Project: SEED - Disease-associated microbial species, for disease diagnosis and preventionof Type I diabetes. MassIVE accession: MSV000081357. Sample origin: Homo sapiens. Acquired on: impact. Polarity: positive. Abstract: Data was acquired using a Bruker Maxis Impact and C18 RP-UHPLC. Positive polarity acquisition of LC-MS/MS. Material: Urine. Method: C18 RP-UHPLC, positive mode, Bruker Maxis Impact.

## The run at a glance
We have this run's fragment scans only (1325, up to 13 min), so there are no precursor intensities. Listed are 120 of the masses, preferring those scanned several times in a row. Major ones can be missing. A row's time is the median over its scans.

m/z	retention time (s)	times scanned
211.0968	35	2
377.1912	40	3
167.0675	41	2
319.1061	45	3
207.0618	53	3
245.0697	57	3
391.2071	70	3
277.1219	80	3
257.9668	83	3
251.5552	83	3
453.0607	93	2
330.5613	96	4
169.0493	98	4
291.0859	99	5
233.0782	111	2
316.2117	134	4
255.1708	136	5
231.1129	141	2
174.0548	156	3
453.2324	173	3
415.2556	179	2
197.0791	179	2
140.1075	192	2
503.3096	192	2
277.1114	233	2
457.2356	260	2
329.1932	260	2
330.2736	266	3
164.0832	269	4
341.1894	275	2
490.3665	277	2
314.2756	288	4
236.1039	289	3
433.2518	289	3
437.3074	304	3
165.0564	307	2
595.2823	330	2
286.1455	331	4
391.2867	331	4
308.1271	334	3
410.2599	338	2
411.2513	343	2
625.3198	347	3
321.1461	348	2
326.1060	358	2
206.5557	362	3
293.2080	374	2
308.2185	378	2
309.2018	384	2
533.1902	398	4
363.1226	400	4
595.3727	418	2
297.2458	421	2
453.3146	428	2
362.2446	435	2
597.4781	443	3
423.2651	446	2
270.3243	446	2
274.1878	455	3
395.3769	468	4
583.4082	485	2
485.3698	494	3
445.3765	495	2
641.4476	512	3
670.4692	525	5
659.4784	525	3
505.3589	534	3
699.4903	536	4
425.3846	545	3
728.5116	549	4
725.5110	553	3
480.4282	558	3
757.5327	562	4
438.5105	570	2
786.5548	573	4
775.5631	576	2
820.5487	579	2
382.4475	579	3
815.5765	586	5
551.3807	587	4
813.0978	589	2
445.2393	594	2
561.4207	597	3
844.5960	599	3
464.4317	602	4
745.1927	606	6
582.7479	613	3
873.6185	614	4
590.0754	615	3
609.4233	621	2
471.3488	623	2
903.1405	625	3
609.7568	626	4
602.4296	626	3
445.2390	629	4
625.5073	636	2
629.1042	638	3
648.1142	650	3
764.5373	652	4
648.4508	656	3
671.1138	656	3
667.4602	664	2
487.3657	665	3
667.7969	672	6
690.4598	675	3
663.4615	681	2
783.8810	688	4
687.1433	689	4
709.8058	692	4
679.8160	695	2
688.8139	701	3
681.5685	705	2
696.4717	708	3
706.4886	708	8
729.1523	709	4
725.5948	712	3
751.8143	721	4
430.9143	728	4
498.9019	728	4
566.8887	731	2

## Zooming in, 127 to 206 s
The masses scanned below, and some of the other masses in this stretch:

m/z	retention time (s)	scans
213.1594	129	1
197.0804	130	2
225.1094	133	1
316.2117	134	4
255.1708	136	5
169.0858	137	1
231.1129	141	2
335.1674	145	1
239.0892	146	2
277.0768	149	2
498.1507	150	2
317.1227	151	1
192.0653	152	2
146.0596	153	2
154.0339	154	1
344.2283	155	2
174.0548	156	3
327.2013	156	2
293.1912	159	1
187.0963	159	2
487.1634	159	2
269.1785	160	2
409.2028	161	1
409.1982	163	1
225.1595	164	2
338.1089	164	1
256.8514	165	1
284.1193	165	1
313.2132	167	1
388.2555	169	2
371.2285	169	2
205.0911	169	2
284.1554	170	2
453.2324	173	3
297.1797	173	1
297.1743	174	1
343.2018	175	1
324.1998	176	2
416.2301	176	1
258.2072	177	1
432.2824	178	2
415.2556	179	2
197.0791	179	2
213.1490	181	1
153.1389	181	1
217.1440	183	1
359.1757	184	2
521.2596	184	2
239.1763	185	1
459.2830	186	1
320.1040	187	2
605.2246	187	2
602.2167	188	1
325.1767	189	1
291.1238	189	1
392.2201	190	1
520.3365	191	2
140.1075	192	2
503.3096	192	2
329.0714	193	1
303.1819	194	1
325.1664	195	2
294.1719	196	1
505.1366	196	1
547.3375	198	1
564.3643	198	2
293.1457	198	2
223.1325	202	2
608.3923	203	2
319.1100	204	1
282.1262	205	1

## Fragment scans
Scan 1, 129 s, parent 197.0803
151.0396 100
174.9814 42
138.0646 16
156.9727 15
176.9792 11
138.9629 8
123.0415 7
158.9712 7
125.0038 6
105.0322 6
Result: Best ion formula, uncertain: C10H13O4+.
Peaks:
105.0322 C7H5O+ (C3H8O3 lost)
151.0396 C8H7O3+ (C2H6O lost)
Candidates for C10H12O4 [M+H]+, with the chance of each:
Ethyl vanillate, CCOC(=O)c1ccc(O)c(OC)c1 29%
not listed 71%

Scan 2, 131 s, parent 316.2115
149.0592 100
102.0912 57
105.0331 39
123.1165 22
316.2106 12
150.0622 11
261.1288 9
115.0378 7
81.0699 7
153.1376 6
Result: Best ion formula, uncertain: C16H30NO5+. A better scan would help confirm this.
Peaks:
81.0699 C6H9+
102.0912 C5H12NO+
105.0331 C7H5O+
115.0378 C5H7O3+
123.1165 C9H15+
149.0592 C9H9O2+
316.2106 C16H30NO5+ (precursor)

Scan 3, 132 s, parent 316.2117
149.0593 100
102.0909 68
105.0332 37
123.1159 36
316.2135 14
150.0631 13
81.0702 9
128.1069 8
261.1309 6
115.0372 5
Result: C16H30NO5+; most likely C16H29NO5 as [M+H]+. No structure assigned.
Peaks:
81.0702 C6H9+
102.0909 C5H12NO+
105.0332 C7H5O+
115.0372 C5H7O3+
123.1159 C9H15+
128.1069 C7H14NO+
149.0593 C9H9O2+
316.2135 C16H30NO5+ (precursor)
Candidates for C16H29NO5 [M+H]+, with the chance of each:
COC(=O)CCC(=O)OCCN1C(C)(C)CC(O)CC1(C)C 21%
COC(=O)CCC(=O)OC1CC(C)(C)N(CCO)C(C)(C)C1 (in silico) 6%
not listed 73%

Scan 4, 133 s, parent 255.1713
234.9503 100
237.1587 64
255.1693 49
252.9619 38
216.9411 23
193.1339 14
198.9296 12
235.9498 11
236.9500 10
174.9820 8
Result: Composition C13H23N2O3+; not identified further. A better scan would help confirm this. Much of the strong signal is not assigned to this ion.

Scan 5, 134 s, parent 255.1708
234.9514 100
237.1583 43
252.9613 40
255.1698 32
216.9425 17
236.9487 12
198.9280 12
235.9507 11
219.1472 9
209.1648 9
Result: Composition C13H23N2O3+; not identified further. A better scan would help confirm this. Much of the strong signal is not assigned to this ion.

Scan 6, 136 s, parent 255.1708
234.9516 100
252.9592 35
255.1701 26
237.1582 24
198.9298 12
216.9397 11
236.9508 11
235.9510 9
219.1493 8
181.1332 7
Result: Composition C13H23N2O3+; not identified further. A better scan would help confirm this. Much of the strong signal is not assigned to this ion.

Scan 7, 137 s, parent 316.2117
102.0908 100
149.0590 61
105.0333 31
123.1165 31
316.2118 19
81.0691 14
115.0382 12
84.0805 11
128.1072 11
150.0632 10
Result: C16H30NO5+; most likely C16H29NO5 as [M+H]+. No structure assigned. Class: Fatty Acyls.
Peaks:
81.0691 C6H9+
84.0805 C5H10N+
102.0908 C5H12NO+
105.0333 C7H5O+
115.0382 C5H7O3+
123.1165 C9H15+
128.1072 C7H14NO+
149.0590 C9H9O2+
316.2118 C16H30NO5+ (precursor)
Candidates for C16H29NO5 [M+H]+, with the chance of each:
COC(=O)CCC(=O)OCCN1C(C)(C)CC(O)CC1(C)C 21%
COC(=O)CCC(=O)OC1CC(C)(C)N(CCO)C(C)(C)C1 (in silico) 6%
not listed 73%

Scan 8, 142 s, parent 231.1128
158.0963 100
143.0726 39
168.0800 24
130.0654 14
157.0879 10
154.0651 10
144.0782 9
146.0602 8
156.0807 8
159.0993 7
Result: [M+H]+, C13H14N2O2, C1c2c([nH]c3ccccc23)C(C)NC1C(=O)O, Tetrahydroharman-3-carboxylic acid [level 2]. Class: Alkaloids and derivatives > Harmala alkaloids.
Peaks:
130.0654 C9H8N+ indolylmethyl (quinolinium)
146.0602 C9H8NO+ (C4H7NO lost)
154.0651 C11H8N+ (C2H7NO2 lost)
156.0807 C11H10N+ (C2H5NO2 lost)
158.0963 C11H12N+ (C2H3NO2 lost)
168.0800 C12H10N+ (CH5NO2 lost)

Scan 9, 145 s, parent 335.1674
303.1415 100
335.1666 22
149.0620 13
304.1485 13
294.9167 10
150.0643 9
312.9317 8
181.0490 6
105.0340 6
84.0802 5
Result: Losses from the precursor: CH4O to 303.1415. Small ions: 84.0802 C5H10N+.

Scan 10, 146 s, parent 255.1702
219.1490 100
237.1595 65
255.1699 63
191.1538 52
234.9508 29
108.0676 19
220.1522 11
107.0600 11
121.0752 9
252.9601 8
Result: C13H23N2O3+; most likely C13H22N2O3 as [M+H]+. No structure assigned. Class: Hydroxy acids and derivatives.
Peaks:
107.0600 C6H7N2+
121.0752 C7H9N2+
191.1538 C12H19N2+ (CH2O2 + H2O lost)
219.1490 C13H19N2O+ (2 H2O lost)
237.1595 C13H21N2O2+ (H2O lost)
255.1699 C13H23N2O3+ (precursor)

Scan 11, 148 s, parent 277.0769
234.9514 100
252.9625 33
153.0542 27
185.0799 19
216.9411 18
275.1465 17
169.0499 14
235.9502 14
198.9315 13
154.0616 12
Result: Composition C12H13N4O2S+; not identified further. A better scan would help confirm this. Much of the strong signal is not assigned to this ion.

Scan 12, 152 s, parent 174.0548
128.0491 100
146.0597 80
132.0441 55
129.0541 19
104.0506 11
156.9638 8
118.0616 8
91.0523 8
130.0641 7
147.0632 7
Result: Composition C10H8NO2+; not identified further. Class: Indoles and derivatives.
Peaks:
104.0506 C7H6N+ (C3H2O2 lost)
128.0491 C9H6N+ (CH2O2 lost)
130.0641 C9H8N+ (CO2 lost)
132.0441 C8H6NO+ (C2H2O lost)
146.0597 C9H8NO+ (CO lost)

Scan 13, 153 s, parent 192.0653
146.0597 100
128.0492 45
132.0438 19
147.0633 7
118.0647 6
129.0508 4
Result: C10H9NO3, seen as [M+H]+. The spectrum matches (2-oxo-2,3-dihydro-1H-indol-3-yl)acetic acid, O=C(O)CC1C(O)=Nc2ccccc21 (MSI level 2). Could also be 2-oxo-1,2,3,4-tetrahydroquinoline-4-carboxylic acid (O=C1CC(C(=O)O)c2ccccc2N1).
Peaks:
118.0647 C8H8N+ (C2H2O3 lost)
128.0492 C9H6N+ (CH2O2 + H2O lost)
132.0438 C8H6NO+ (C2H4O2 lost)
146.0597 C9H8NO+ (CH2O2 lost)

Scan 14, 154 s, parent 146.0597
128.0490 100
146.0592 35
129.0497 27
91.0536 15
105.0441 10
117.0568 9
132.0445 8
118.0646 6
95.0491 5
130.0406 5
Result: Composition C9H8NO+; not identified further. Class: Isoquinolines and derivatives.
Peaks:
91.0536 C7H7+ (C2HNO lost)
118.0646 C8H8N+ (CO lost)
128.0490 C9H6N+ (H2O lost)
132.0445 C8H6NO+ (CH2 lost)
146.0592 C9H8NO+ (precursor)

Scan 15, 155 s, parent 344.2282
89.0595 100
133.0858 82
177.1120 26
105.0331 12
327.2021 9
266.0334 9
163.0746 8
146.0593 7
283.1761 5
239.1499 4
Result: C14H30O8, seen as [M+NH4]+; assigned to heptaethylene glycol, OCCOCCOCCOCCOCCOCCOCCO. Class: Organooxygen compounds.
Peaks:
89.0595 C4H9O2+
105.0331 C7H5O+
133.0858 C6H13O3+
163.0746 C10H11O2+
177.1120 C8H17O4+
239.1499 C10H23O6+
283.1761 C12H27O7+ (C2H7NO lost)
327.2021 C14H31O8+ (NH3 lost)
Candidates for C14H30O8 [M+NH4]+, with the chance of each:
heptaethylene glycol, OCCOCCOCCOCCOCCOCCOCCO 93%
not listed 7%

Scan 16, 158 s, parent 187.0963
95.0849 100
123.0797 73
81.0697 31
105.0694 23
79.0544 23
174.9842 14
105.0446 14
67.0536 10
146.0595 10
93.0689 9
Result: C9H15O4+; most likely C9H14O4 as [M+H]+. No structure assigned.
Peaks:
67.0536 C5H7+
79.0544 C6H7+
81.0697 C6H9+
93.0689 C7H9+ (C2H6O4 lost)
95.0849 C7H11+ (C2H4O4 lost)
105.0694 C8H9+
123.0797 C8H11O+ (CH2O2 + H2O lost)

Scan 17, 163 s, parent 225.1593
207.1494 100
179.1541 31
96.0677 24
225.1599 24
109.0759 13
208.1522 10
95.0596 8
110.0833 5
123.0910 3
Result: [M+H]+ of C12H20N2O2; best candidate, uncertain: 8-(1-methylimidazol-2-yl)octanoic acid, Cn1ccnc1CCCCCCCC(=O)O.
Peaks:
95.0596 C5H7N2+
109.0759 C6H9N2+
179.1541 C11H19N2+ (CH2O2 lost)
207.1494 C12H19N2O+ (H2O lost)
225.1599 C12H21N2O2+ (precursor)
Candidates for C12H20N2O2 [M+H]+, with the chance of each:
8-(1-methylimidazol-2-yl)octanoic acid, Cn1ccnc1CCCCCCCC(=O)O 50%
not listed 50%

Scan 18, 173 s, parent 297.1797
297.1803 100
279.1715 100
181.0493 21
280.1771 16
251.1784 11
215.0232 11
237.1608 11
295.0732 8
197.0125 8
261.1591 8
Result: Best ion formula, uncertain: C15H25N2O4+. A better scan would help confirm this.
Peaks:
181.0493 C9H9O4+
237.1608 C13H21N2O2+ (C2H4O2 lost)
251.1784 C14H23N2O2+ (CH2O2 lost)
261.1591 C15H21N2O2+ (2 H2O lost)
279.1715 C15H23N2O3+ (H2O lost)
297.1803 C15H25N2O4+ (precursor)
Candidates for C15H24N2O4 [M+H]+, with the chance of each:
CC1CCC2C(C)C(=O)N(N)C3OC4(C)CCC1C23OO4 19%
not listed 81%

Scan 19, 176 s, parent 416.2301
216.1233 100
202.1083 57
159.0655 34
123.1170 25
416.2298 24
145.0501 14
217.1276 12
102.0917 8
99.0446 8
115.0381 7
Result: C20H34NO8+; most likely C20H33NO8 as [M+H]+. No structure assigned.
Peaks:
99.0446 C5H7O2+
102.0917 C5H12NO+
115.0381 C5H7O3+
123.1170 C9H15+
145.0501 C6H9O4+
159.0655 C7H11O4+
202.1083 C9H16NO4+
216.1233 C10H18NO4+
416.2298 C20H34NO8+ (precursor)
Candidates for C20H33NO8 [M+H]+, with the chance of each:
COC(=O)CCC(=O)OCCN1C(C)(C)CC(OC(=O)CCC(=O)O)CC1(C)C (in silico) 17%
not listed 83%

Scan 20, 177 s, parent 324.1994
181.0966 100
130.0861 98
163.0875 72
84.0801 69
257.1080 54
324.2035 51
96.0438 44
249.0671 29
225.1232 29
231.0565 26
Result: Small ions: 84.0801 C5H10N+. Commonly read as 84.0801 (lysine or pipecolate immonium), though other structures fit.

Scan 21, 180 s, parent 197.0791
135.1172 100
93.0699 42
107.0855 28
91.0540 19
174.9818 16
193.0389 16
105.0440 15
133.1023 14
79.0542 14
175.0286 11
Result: Best ion formula, uncertain: C10H13O4+. A better scan would help confirm this. Much of the strong signal is not assigned to this ion.

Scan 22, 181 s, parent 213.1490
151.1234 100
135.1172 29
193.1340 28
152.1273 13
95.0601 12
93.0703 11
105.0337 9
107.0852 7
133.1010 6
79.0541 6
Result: Best ion formula, uncertain: C12H21O3+. Much of the strong signal is not assigned to this ion.

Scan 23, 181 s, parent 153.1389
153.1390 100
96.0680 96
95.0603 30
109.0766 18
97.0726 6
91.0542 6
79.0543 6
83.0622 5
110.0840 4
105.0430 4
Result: Composition C9H17N2+; not identified further.
Peaks:
79.0543 C6H7+ (C3H10N2 lost)
83.0622 C4H7N2+ (C5H10 lost)
95.0603 C5H7N2+ (C4H10 lost)
109.0766 C6H9N2+ (C3H8 lost)
153.1390 C9H17N2+ (precursor)

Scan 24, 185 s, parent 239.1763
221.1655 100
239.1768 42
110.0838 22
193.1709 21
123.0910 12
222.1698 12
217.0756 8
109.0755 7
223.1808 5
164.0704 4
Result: C13H23N2O2+; most likely C13H22N2O2 as [M+H]+. No structure assigned.
Peaks:
109.0755 C6H9N2+
123.0910 C7H11N2+
193.1709 C12H21N2+ (CH2O2 lost)
221.1655 C13H21N2O+ (H2O lost)
239.1768 C13H23N2O2+ (precursor)

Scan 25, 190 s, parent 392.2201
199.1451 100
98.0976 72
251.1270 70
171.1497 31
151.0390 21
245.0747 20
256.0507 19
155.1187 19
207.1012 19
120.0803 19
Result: Small ions: 98.0976 C6H12N+.

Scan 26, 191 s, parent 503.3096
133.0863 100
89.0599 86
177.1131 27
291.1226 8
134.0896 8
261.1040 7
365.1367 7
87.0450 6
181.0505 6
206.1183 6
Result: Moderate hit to undecaethylene glycol, OCCOCCOCCOCCOCCOCCOCCOCCOCCOCCOCCO; C22H46O12 as [M+H]+. The formula is firmer than the structure.
Peaks:
87.0450 C4H7O2+
89.0599 C4H9O2+
133.0863 C6H13O3+
177.1131 C8H17O4+

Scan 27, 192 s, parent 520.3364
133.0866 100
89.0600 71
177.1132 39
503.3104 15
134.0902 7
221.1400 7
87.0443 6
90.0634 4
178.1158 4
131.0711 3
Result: Comes out with scan 26, and the two masses fit one molecule, C22H46O12, as [M+H]+ there and [M+NH4]+ here. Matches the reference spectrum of undecaethylene glycol. Formula C22H46O12, ion [M+NH4]+, structure OCCOCCOCCOCCOCCOCCOCCOCCOCCOCCOCCO. Belongs to Organic oxygen compounds > Organooxygen compounds.
Peaks:
87.0443 C4H7O2+
89.0600 C4H9O2+
131.0711 C6H11O3+
133.0866 C6H13O3+
177.1132 C8H17O4+
221.1400 C10H21O5+
503.3104 C22H47O12+ (NH3 lost)

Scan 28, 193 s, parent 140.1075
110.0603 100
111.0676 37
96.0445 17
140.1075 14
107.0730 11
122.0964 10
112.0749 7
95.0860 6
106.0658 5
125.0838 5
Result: C8H14NO+; most likely C8H13NO as [M+H]+. No structure assigned.
Peaks:
95.0860 C7H11+ (CH3NO lost)
96.0445 C5H6NO+ (C3H8 lost)
106.0658 C7H8N+
110.0603 C6H8NO+ (C2H6 lost)
112.0749 C6H10NO+ (C2H4 lost)
122.0964 C8H12N+ (H2O lost)
140.1075 C8H14NO+ (precursor)

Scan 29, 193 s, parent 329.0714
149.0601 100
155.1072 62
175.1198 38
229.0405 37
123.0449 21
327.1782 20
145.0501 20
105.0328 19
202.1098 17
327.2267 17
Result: Not annotated.

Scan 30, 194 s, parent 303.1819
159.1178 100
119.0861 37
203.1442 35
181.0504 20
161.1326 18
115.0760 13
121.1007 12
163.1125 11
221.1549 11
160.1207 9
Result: Best ion formula, uncertain: C15H27O6+.
Peaks:
115.0760 C6H11O2+
119.0861 C9H11+
121.1007 C9H13+
159.1178 C12H15+
161.1326 C12H17+
163.1125 C11H15O+
203.1442 C14H19O+
221.1549 C14H21O2+

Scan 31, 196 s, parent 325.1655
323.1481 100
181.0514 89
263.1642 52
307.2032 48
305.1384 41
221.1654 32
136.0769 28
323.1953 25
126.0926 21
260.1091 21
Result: Ranked ion formulas (unconfirmed): C18H21N4O2+ 0.17.

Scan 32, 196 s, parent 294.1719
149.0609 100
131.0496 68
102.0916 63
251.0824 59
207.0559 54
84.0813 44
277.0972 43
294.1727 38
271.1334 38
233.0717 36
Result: Composition C16H24NO4+; not identified further.
Peaks:
84.0813 C5H10N+
102.0916 C5H12NO+
131.0496 C9H7O+
149.0609 C9H9O2+
294.1727 C16H24NO4+ (precursor)

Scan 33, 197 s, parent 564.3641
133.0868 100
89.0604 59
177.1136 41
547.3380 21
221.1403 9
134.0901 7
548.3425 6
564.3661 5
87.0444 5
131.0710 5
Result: [M+NH4]+, C24H50O13, OCCOCCOCCOCCOCCOCCOCCOCCOCCOCCOCCOCCO, dodecaethylene glycol [level 2]. Compound class: Organic oxygen compounds > Organooxygen compounds.
Peaks:
87.0444 C4H7O2+
89.0604 C4H9O2+
131.0710 C6H11O3+
133.0868 C6H13O3+
177.1136 C8H17O4+
221.1403 C10H21O5+
547.3380 C24H51O13+ (NH3 lost)
564.3661 C24H54NO13+ (precursor)

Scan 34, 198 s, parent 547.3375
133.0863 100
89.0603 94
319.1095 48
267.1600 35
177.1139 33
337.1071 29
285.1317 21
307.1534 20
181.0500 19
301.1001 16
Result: Appears at about the same time as scan 33, and the two masses fit one molecule, C24H50O13, as [M+NH4]+ there and [M+H]+ here. [M+H]+ of C24H50O13, probably dodecaethylene glycol, OCCOCCOCCOCCOCCOCCOCCOCCOCCOCCOCCOCCO. Class: Organooxygen compounds. A better scan would help confirm this.
Peaks:
89.0603 C4H9O2+
133.0863 C6H13O3+
177.1139 C8H17O4+
181.0500 C9H9O4+
267.1600 C15H23O4+
285.1317 C14H21O6+
Candidates for C24H50O13 [M+H]+, with the chance of each:
dodecaethylene glycol, OCCOCCOCCOCCOCCOCCOCCOCCOCCOCCOCCOCCO 76%
OCCOCCOCCOCCOCCOCCCCOCCOCCOCCOCCOCCOO 7%
not listed 17%

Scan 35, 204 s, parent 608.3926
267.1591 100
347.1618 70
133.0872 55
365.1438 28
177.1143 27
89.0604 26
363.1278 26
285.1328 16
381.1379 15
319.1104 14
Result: Composition C26H58NO14+; not identified further.
Peaks:
89.0604 C4H9O2+
133.0872 C6H13O3+
267.1591 C15H23O4+
285.1328 C14H21O6+

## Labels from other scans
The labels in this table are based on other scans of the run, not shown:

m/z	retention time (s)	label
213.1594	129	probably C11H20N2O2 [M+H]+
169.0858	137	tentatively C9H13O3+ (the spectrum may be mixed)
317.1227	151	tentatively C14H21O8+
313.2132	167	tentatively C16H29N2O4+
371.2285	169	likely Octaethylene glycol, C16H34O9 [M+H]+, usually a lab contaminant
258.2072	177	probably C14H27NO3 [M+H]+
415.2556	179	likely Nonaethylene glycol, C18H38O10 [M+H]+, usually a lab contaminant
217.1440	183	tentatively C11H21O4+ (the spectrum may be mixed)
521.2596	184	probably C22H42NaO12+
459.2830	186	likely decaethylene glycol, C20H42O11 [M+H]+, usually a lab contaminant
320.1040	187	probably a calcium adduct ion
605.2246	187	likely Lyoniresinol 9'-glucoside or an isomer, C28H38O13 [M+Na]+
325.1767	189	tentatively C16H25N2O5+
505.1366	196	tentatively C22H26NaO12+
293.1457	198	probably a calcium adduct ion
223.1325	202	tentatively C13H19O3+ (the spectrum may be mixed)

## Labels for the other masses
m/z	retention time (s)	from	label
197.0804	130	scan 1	tentatively C10H13O4+
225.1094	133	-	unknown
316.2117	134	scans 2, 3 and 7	probably C16H29NO5 [M+H]+
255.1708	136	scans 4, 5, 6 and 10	probably C13H22N2O3 [M+H]+
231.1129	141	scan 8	putatively Tetrahydroharman-3-carboxylic acid, C13H14N2O2 [M+H]+
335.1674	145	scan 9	unknown
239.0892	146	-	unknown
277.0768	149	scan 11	probably C12H13N4O2S+ (the spectrum may be mixed)
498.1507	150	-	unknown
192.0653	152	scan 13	putatively (2-oxo-2,3-dihydro-1H-indol-3-yl)acetic acid or an isomer, C10H9NO3 [M+H]+
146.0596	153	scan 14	C9H8NO+
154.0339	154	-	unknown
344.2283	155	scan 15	heptaethylene glycol, C14H30O8 [M+NH4]+, usually a lab contaminant
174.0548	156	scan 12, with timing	probably [M+H-H2O]+ of the molecule that gives 192.0653 (putatively (2-oxo-2,3-dihydro-1H-indol-3-yl)acetic acid or an isomer)
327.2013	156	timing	probably [M+H]+ of the molecule that gives 344.2283 (heptaethylene glycol), usually a lab contaminant
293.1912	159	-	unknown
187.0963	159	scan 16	probably C9H14O4 [M+H]+
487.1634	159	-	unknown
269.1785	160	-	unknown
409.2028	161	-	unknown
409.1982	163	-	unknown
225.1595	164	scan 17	tentatively 8-(1-methylimidazol-2-yl)octanoic acid, C12H20N2O2 [M+H]+
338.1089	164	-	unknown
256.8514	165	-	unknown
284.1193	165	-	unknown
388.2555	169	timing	probably [M+NH4]+ of the molecule that gives 371.2285 (likely Octaethylene glycol), usually a lab contaminant
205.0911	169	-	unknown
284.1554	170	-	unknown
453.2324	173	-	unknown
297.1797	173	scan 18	tentatively C15H25N2O4+
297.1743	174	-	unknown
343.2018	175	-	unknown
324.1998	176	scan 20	unknown
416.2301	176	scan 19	probably C20H33NO8 [M+H]+
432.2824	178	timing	probably [M+NH4]+ of the molecule that gives 415.2556 (likely Nonaethylene glycol), usually a lab contaminant
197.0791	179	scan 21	tentatively C10H13O4+ (the spectrum may be mixed)
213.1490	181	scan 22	tentatively C12H21O3+ (the spectrum may be mixed)
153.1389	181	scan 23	C9H17N2+
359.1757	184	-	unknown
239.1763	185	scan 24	probably C13H22N2O2 [M+H]+
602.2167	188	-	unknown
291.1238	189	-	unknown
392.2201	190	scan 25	unknown
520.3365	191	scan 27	putatively undecaethylene glycol, C22H46O12 [M+NH4]+, usually a lab contaminant
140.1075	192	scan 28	probably C8H13NO [M+H]+
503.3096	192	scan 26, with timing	probably [M+H]+ of the molecule that gives 520.3365 (putatively undecaethylene glycol), usually a lab contaminant
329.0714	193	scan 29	unknown
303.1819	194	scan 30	tentatively C15H27O6+
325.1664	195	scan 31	unknown
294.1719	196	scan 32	C16H24NO4+
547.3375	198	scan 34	likely dodecaethylene glycol, C24H50O13 [M+H]+, usually a lab contaminant
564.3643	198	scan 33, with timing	probably [M+NH4]+ of the molecule that gives 547.3375 (likely dodecaethylene glycol), usually a lab contaminant
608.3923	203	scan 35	C26H58NO14+
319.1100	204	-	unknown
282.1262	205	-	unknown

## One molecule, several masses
- At 152 s, 2 masses probably come from one molecule, putatively (2-oxo-2,3-dihydro-1H-indol-3-yl)acetic acid or an isomer (C10H9NO3): 192.0653 [M+H]+ and 174.0548 [M+H-H2O]+.
- At 155 s, 2 masses probably come from one molecule, heptaethylene glycol (C14H30O8), usually a lab contaminant: 344.2283 [M+NH4]+ and 327.2013 [M+H]+.
- At 169 s, 2 masses probably come from one molecule, likely Octaethylene glycol (C16H34O9), usually a lab contaminant: 371.2285 [M+H]+ and 388.2555 [M+NH4]+.
- At 179 s, 2 masses probably come from one molecule, likely Nonaethylene glycol (C18H38O10), usually a lab contaminant: 415.2556 [M+H]+ and 432.2824 [M+NH4]+.
- At 191 s, 2 masses probably come from one molecule, putatively undecaethylene glycol (C22H46O12), usually a lab contaminant: 520.3365 [M+NH4]+ and 503.3096 [M+H]+.
- At 198 s, 2 masses probably come from one molecule, likely dodecaethylene glycol (C24H50O13), usually a lab contaminant: 547.3375 [M+H]+ and 564.3643 [M+NH4]+.